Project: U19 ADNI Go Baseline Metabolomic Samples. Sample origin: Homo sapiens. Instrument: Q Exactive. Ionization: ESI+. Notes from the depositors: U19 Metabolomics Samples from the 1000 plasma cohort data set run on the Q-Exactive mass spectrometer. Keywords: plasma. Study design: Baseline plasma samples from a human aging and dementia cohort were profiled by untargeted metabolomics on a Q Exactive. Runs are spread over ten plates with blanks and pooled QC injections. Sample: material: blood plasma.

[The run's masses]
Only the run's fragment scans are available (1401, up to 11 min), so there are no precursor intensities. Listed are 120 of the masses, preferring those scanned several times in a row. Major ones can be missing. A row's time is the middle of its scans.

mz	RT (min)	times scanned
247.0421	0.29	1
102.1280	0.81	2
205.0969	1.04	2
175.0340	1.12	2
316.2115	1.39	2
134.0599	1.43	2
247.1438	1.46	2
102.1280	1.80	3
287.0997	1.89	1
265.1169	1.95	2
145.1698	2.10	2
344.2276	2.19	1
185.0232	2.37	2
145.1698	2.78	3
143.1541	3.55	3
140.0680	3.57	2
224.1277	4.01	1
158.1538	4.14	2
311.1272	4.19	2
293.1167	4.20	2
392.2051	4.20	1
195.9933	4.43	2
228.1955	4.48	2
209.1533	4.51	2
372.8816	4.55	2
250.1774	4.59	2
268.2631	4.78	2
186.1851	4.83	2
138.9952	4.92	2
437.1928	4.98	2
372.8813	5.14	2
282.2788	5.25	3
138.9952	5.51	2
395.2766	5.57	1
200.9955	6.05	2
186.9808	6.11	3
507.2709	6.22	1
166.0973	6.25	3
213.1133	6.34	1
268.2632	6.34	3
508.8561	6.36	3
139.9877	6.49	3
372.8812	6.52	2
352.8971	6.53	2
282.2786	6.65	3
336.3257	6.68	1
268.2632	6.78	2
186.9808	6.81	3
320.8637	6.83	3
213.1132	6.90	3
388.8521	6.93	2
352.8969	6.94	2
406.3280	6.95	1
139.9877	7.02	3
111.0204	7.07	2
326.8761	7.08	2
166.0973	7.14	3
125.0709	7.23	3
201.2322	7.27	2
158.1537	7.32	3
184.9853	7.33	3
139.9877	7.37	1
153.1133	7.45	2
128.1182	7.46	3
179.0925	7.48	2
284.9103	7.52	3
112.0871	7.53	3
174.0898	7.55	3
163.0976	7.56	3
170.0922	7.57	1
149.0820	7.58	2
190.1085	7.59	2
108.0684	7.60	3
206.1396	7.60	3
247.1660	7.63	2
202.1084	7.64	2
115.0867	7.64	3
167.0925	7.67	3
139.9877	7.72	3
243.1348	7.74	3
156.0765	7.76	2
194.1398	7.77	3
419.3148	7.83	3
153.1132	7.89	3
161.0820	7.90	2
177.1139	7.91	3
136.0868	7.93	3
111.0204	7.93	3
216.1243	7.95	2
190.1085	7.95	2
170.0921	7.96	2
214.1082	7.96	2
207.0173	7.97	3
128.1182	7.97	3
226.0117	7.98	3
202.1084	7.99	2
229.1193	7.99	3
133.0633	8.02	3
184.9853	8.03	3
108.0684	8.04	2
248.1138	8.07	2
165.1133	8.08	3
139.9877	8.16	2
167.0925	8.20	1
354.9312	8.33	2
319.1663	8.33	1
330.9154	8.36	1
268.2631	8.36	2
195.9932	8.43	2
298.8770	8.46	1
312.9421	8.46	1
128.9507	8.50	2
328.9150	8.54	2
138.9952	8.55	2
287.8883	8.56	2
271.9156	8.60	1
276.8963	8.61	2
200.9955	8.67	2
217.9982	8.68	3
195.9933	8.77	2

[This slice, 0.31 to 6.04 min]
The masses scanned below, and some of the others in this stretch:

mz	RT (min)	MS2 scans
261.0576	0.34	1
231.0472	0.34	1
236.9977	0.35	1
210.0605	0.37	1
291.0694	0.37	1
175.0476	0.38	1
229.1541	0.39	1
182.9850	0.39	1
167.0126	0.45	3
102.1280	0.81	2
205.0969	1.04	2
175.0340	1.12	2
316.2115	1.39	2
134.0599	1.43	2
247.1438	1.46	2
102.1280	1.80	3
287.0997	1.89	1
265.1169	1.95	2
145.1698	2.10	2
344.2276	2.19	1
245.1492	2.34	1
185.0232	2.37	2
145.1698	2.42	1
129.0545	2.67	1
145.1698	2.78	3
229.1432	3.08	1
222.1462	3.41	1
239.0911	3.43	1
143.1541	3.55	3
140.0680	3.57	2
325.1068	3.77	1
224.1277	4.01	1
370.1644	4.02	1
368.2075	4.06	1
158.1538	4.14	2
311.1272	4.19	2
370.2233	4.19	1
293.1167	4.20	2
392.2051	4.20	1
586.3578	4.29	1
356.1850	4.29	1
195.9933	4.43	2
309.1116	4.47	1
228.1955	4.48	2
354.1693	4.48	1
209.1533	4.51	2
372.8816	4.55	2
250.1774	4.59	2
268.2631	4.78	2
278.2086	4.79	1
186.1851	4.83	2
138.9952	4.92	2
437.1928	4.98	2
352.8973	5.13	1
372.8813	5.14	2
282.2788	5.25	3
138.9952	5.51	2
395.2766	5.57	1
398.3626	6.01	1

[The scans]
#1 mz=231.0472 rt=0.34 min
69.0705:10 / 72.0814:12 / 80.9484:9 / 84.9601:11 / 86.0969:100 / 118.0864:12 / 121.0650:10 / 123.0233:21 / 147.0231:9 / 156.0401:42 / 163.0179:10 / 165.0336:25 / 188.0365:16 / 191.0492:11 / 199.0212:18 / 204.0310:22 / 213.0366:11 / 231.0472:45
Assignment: Precursor loses H2O to 213.0366, CH4O to 199.0212.

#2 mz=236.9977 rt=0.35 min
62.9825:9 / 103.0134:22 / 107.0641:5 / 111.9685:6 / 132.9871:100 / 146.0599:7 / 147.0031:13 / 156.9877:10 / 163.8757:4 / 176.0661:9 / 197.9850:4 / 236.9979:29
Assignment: Likely inorganic or metal-containing ion. This scan alone may not settle the call. (p = 0.78)

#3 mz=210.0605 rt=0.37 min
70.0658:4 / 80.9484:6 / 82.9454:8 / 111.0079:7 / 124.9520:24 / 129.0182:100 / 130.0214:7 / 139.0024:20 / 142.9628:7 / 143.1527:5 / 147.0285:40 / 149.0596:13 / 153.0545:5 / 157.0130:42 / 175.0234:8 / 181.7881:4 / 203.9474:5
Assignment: Assigned ions: 175.0234 C6H7O6+, 157.0130 C6H5O5+, 147.0285 C5H7O5+, 129.0182 C5H5O4+, 111.0079 C5H3O3+. [M+NH4]+ of C6H8O7, probably Citric acid, O=C(O)CC(O)(CC(=O)O)C(=O)O. (p = 0.90).
Ranked candidates for C6H8O7 [M+NH4]+:
- Citric acid, O=C(O)CC(O)(CC(=O)O)C(=O)O (0.90)
- not listed (0.10)

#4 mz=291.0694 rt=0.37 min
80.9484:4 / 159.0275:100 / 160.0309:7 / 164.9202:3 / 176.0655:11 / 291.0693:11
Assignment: [M+Na]+ of C10H12N4O5, probably Inosine, O=c1nc[nH]c2c1ncn2C1OC(CO)C(O)C1O. (p = 0.83).
Ranked candidates for C10H12N4O5 [M+Na]+:
- Inosine, O=c1nc[nH]c2c1ncn2C1OC(CO)C(O)C1O (0.83)
- Allopurinol riboside, OCC1OC(n2ncc3c(O)ncnc32)C(O)C1O (0.03)
- not listed (0.14)

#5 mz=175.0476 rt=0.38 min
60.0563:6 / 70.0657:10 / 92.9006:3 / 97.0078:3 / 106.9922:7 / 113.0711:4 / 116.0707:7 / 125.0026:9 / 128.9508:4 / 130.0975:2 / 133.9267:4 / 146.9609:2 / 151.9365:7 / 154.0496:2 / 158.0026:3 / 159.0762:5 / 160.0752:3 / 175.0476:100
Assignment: Ion formula probably C7H8N2NaO2+. Another ion of the same compound would help confirm this.

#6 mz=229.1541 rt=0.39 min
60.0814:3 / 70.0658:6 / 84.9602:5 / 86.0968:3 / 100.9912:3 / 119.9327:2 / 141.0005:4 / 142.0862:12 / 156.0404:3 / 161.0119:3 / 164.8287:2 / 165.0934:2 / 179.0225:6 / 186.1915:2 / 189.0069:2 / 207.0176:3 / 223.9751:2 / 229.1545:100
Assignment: Ion formula probably C11H21N2O3+. This scan alone may not settle the call.

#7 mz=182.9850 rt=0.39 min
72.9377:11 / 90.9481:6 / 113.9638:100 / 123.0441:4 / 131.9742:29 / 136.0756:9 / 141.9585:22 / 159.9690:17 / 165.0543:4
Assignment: Likely inorganic or metal-containing ion. (p = 0.80)

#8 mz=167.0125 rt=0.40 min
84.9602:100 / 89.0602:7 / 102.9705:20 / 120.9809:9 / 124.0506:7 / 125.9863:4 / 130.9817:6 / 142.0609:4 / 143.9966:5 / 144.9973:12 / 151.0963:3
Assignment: Likely inorganic or metal-containing ion. (p = 0.80)

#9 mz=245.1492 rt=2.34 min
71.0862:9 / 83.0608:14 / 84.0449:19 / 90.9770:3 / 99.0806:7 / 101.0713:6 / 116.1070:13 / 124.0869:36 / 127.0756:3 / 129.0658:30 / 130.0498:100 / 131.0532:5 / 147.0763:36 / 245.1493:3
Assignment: Assigned ions: 147.0763 C5H11N2O3+, 130.0498 C5H8NO3+, 129.0658 C5H9N2O2+, 84.0449 C4H6NO+. C11H20N2O4, [M+H]+, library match (level 2). SMILES CCCCCC(=O)NC(CCC(N)=O)C(=O)O

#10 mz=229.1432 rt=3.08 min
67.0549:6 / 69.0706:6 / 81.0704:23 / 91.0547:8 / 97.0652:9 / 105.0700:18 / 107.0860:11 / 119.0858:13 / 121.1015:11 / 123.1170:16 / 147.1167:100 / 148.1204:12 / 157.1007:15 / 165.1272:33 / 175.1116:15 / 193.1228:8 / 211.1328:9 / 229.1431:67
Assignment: Peaks explained: 165.1272 C11H17O+, 147.1167 C11H15+, 81.0704 C6H9+. [M+H]+ of C12H20O4. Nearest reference: FA 12:2;O2; the fit is partial.

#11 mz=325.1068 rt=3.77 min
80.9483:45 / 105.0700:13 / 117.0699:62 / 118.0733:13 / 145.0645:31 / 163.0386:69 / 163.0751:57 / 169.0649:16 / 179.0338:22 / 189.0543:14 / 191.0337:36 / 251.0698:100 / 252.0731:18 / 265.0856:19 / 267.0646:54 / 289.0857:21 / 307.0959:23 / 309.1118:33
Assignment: Assigned ions: 251.0698 C16H11O3+, 163.0386 C9H7O3+. Ion formula C19H17O5+; adduct and structure open. (p = 0.99)

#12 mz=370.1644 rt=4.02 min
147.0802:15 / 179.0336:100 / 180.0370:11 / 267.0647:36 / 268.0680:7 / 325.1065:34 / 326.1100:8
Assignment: Fragment formulas: 325.1065 C19H17O5+, 267.0647 C16H11O4+, 179.0336 C9H7O4+, 147.0802 C10H11O+. Ion formula C21H24NO5+; adduct and structure open. (p = 0.98)

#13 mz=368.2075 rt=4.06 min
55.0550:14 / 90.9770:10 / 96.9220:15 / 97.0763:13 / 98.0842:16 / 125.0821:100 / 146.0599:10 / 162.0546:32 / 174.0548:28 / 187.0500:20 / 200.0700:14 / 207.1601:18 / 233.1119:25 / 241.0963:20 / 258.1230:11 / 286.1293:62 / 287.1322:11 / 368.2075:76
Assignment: Assigned ions: 286.1293 C14H16N5O2+, 125.0821 C5H9N4+. Level 3: C20H25N5O2 | [M+H]+ | 3,4-Dehydro Cilostazol or isomer | C1CCCCC1n1nnnc1CCCCOc1ccc2[nH]c(=O)ccc2c1

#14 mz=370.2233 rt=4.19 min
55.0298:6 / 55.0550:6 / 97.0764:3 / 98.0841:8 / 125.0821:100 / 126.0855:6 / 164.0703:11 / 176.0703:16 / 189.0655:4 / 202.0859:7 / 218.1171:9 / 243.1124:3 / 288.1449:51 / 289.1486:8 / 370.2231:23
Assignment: Assigned ions: 288.1449 C14H18N5O2+, 176.0703 C10H10NO2+, 125.0821 C5H9N4+. Putatively Cilostazol (C20H27N5O2, [M+H]+): C1(n2nnnc2CCCCOc2ccc3c(c2)CCC(=O)N3)CCCCC1

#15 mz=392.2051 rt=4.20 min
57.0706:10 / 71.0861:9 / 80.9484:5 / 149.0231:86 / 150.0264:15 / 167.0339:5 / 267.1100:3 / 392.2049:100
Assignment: Appears at about the same time as scan 14, and the two masses fit one molecule, C20H27N5O2, as [M+H]+ there and [M+Na]+ here. C20H27N5O2, seen as [M+Na]+; assigned to Cilostazol, O=C1CCc2cc(OCCCCc3nnnn3C3CCCCC3)ccc2N1. Another ion of the same compound would help confirm this. (p = 0.93)

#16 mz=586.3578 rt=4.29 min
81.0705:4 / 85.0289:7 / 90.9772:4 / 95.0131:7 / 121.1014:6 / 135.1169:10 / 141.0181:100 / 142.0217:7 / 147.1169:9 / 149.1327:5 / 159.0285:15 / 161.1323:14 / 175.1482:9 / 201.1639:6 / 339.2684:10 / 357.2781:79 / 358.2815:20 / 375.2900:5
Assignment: Assigned ions: 357.2781 C24H37O2+, 141.0181 C6H5O4+. Ion C30H52NO10+, likely [M+NH4]+ of C30H48O10; structure open. (p = 0.97).
Ranked candidates for C30H48O10 [M+NH4]+:
- hyodeoxycholate 6-O-(beta-glucuronate), CC(CCC(=O)O)C1CCC2C3CC(OC4OC(C(=O)O)C(O)C(O)C4O)C4CC(O)CCC4(C)C3CCC12C (0.10)
- CC(CCC(=O)O)C1CCC2C3C(O)CC4CC(OC5OC(C(=O)O)C(O)C(O)C5O)CCC4(C)C3CCC12C (0.10)
- chenodeoxycholoyl-24-O-(beta-glucuronate), CC(CCC(=O)OC1OC(C(=O)O)C(O)C(O)C1O)C1CCC2C3C(O)CC4CC(O)CCC4(C)C3CCC12C (0.05)
- deoxycholic acid 3-glucuronide, CC(CCC(=O)O)C1CCC2C3CCC4CC(OC5OC(C(=O)O)C(O)C(O)C5O)CCC4(C)C3CC(O)C12C (0.04)
- not listed (0.71)

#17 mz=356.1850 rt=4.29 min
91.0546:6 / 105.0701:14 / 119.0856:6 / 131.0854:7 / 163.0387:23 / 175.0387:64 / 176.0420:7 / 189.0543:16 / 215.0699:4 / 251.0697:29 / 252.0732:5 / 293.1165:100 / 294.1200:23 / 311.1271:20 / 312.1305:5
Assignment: Assigned product ions: 293.1165 C19H17O3+, 175.0387 C10H7O3+, 163.0387 C9H7O3+. Ion C21H26NO4+, likely [M+NH4]+ of C21H22O4; structure open. (p = 0.97)

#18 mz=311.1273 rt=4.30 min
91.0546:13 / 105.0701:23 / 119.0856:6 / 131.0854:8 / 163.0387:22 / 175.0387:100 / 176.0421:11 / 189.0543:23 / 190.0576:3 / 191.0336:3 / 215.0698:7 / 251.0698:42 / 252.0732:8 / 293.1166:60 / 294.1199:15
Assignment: Ion formula C19H19O4+; adduct and structure open. (p = 1.00)

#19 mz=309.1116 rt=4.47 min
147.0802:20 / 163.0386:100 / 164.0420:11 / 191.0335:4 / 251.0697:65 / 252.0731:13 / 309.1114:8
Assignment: Peaks explained: 251.0697 C16H11O3+, 163.0386 C9H7O3+, 147.0802 C10H11O+. Ion formula C19H17O4+; adduct and structure open. (p = 1.00)

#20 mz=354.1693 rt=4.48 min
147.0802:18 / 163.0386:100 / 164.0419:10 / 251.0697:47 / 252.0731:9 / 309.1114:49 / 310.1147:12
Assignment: Fragment formulas: 309.1114 C19H17O4+, 163.0386 C9H7O3+. Ion formula probably C21H24NO4+. (p = 0.74)

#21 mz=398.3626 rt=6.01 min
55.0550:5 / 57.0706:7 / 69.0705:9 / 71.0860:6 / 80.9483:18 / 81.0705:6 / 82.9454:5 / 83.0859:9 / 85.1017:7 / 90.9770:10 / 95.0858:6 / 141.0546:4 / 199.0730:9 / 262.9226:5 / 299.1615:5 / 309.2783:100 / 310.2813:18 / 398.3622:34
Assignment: Fragments: 309.2783 C20H37O2+, 83.0859 C6H11+, 69.0705 C5H9+. Ion formula C24H48NO3+; adduct and structure open. (p = 1.00).
Ranked candidates for C24H48NO3 [M]+:
- CCCCCCCCC=CCCCCCCCC(=O)OCC[N+](C)(C)CCO (0.46)
- not listed (0.54)

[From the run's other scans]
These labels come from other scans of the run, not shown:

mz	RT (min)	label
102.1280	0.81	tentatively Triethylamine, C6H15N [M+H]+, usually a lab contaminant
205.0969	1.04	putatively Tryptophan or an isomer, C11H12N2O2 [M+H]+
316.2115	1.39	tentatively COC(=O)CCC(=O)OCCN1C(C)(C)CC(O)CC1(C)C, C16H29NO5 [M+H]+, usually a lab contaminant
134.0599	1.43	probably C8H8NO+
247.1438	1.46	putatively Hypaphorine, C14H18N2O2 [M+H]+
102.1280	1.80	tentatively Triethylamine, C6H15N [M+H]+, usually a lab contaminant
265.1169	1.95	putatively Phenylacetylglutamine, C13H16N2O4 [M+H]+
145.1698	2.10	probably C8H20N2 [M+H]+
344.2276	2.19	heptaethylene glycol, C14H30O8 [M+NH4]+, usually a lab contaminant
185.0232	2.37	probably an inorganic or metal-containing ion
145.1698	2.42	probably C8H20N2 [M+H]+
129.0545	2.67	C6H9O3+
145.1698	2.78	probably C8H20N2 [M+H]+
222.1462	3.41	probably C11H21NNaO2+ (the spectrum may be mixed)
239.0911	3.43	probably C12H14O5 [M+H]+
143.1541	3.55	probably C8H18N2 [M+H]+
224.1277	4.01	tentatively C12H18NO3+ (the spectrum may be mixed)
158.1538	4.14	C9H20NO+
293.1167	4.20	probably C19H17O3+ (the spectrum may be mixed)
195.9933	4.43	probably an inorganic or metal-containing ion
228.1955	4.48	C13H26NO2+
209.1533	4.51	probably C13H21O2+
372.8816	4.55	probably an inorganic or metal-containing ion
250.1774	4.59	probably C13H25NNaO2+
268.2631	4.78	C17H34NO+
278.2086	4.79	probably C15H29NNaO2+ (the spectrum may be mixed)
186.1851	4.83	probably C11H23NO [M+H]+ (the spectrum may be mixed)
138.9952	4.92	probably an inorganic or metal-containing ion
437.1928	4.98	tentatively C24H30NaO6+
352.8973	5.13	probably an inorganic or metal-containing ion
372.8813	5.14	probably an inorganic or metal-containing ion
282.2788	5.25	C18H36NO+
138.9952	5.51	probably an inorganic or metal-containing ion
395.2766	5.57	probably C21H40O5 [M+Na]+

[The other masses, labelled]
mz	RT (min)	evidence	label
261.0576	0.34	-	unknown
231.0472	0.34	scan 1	unknown
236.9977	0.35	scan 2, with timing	probably [M+2Na-H]+ of the molecule that gives 210.0605 (likely Citric acid)
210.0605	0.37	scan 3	likely Citric acid, C6H8O7 [M+NH4]+
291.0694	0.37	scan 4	likely Inosine, C10H12N4O5 [M+Na]+
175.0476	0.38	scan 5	tentatively C7H8N2NaO2+
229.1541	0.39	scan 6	tentatively C11H21N2O3+
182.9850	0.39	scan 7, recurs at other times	probably an inorganic or metal-containing ion (perhaps background, or a peak's tail)
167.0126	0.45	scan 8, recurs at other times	probably an inorganic or metal-containing ion (perhaps background, or a peak's tail)
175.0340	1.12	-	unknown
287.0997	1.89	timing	probably [M+Na]+ of the molecule that gives 265.1169 (putatively Phenylacetylglutamine)
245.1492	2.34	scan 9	putatively CCCCCC(=O)NC(CCC(N)=O)C(=O)O, C11H20N2O4 [M+H]+
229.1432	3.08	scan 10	tentatively FA 12:2;O2 or an isomer, C12H20O4 [M+H]+
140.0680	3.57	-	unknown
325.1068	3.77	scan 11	C19H17O5+
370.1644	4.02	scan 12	C21H24NO5+
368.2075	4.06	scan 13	tentatively 3,4-Dehydro Cilostazol or an isomer, C20H25N5O2 [M+H]+
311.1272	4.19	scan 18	C19H19O4+
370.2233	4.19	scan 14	putatively Cilostazol, C20H27N5O2 [M+H]+
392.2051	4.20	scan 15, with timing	probably [M+Na]+ of the molecule that gives 370.2233 (putatively Cilostazol)
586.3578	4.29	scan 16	probably C30H48O10 [M+NH4]+
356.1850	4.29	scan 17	probably C21H22O4 [M+NH4]+
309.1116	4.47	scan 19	C19H17O4+
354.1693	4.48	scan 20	tentatively C21H24NO4+
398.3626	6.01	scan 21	C24H48NO3+

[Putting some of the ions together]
- At 0.37 min, 2 masses probably come from one molecule, likely Citric acid (C6H8O7): 210.0605 [M+NH4]+ and 236.9977 [M+2Na-H]+.
- At 1.95 min, 2 masses probably come from one molecule, putatively Phenylacetylglutamine (C13H16N2O4): 265.1169 [M+H]+ and 287.0997 [M+Na]+.
- At 4.19 min, 2 masses probably come from one molecule, putatively Cilostazol (C20H27N5O2): 370.2233 [M+H]+ and 392.2051 [M+Na]+.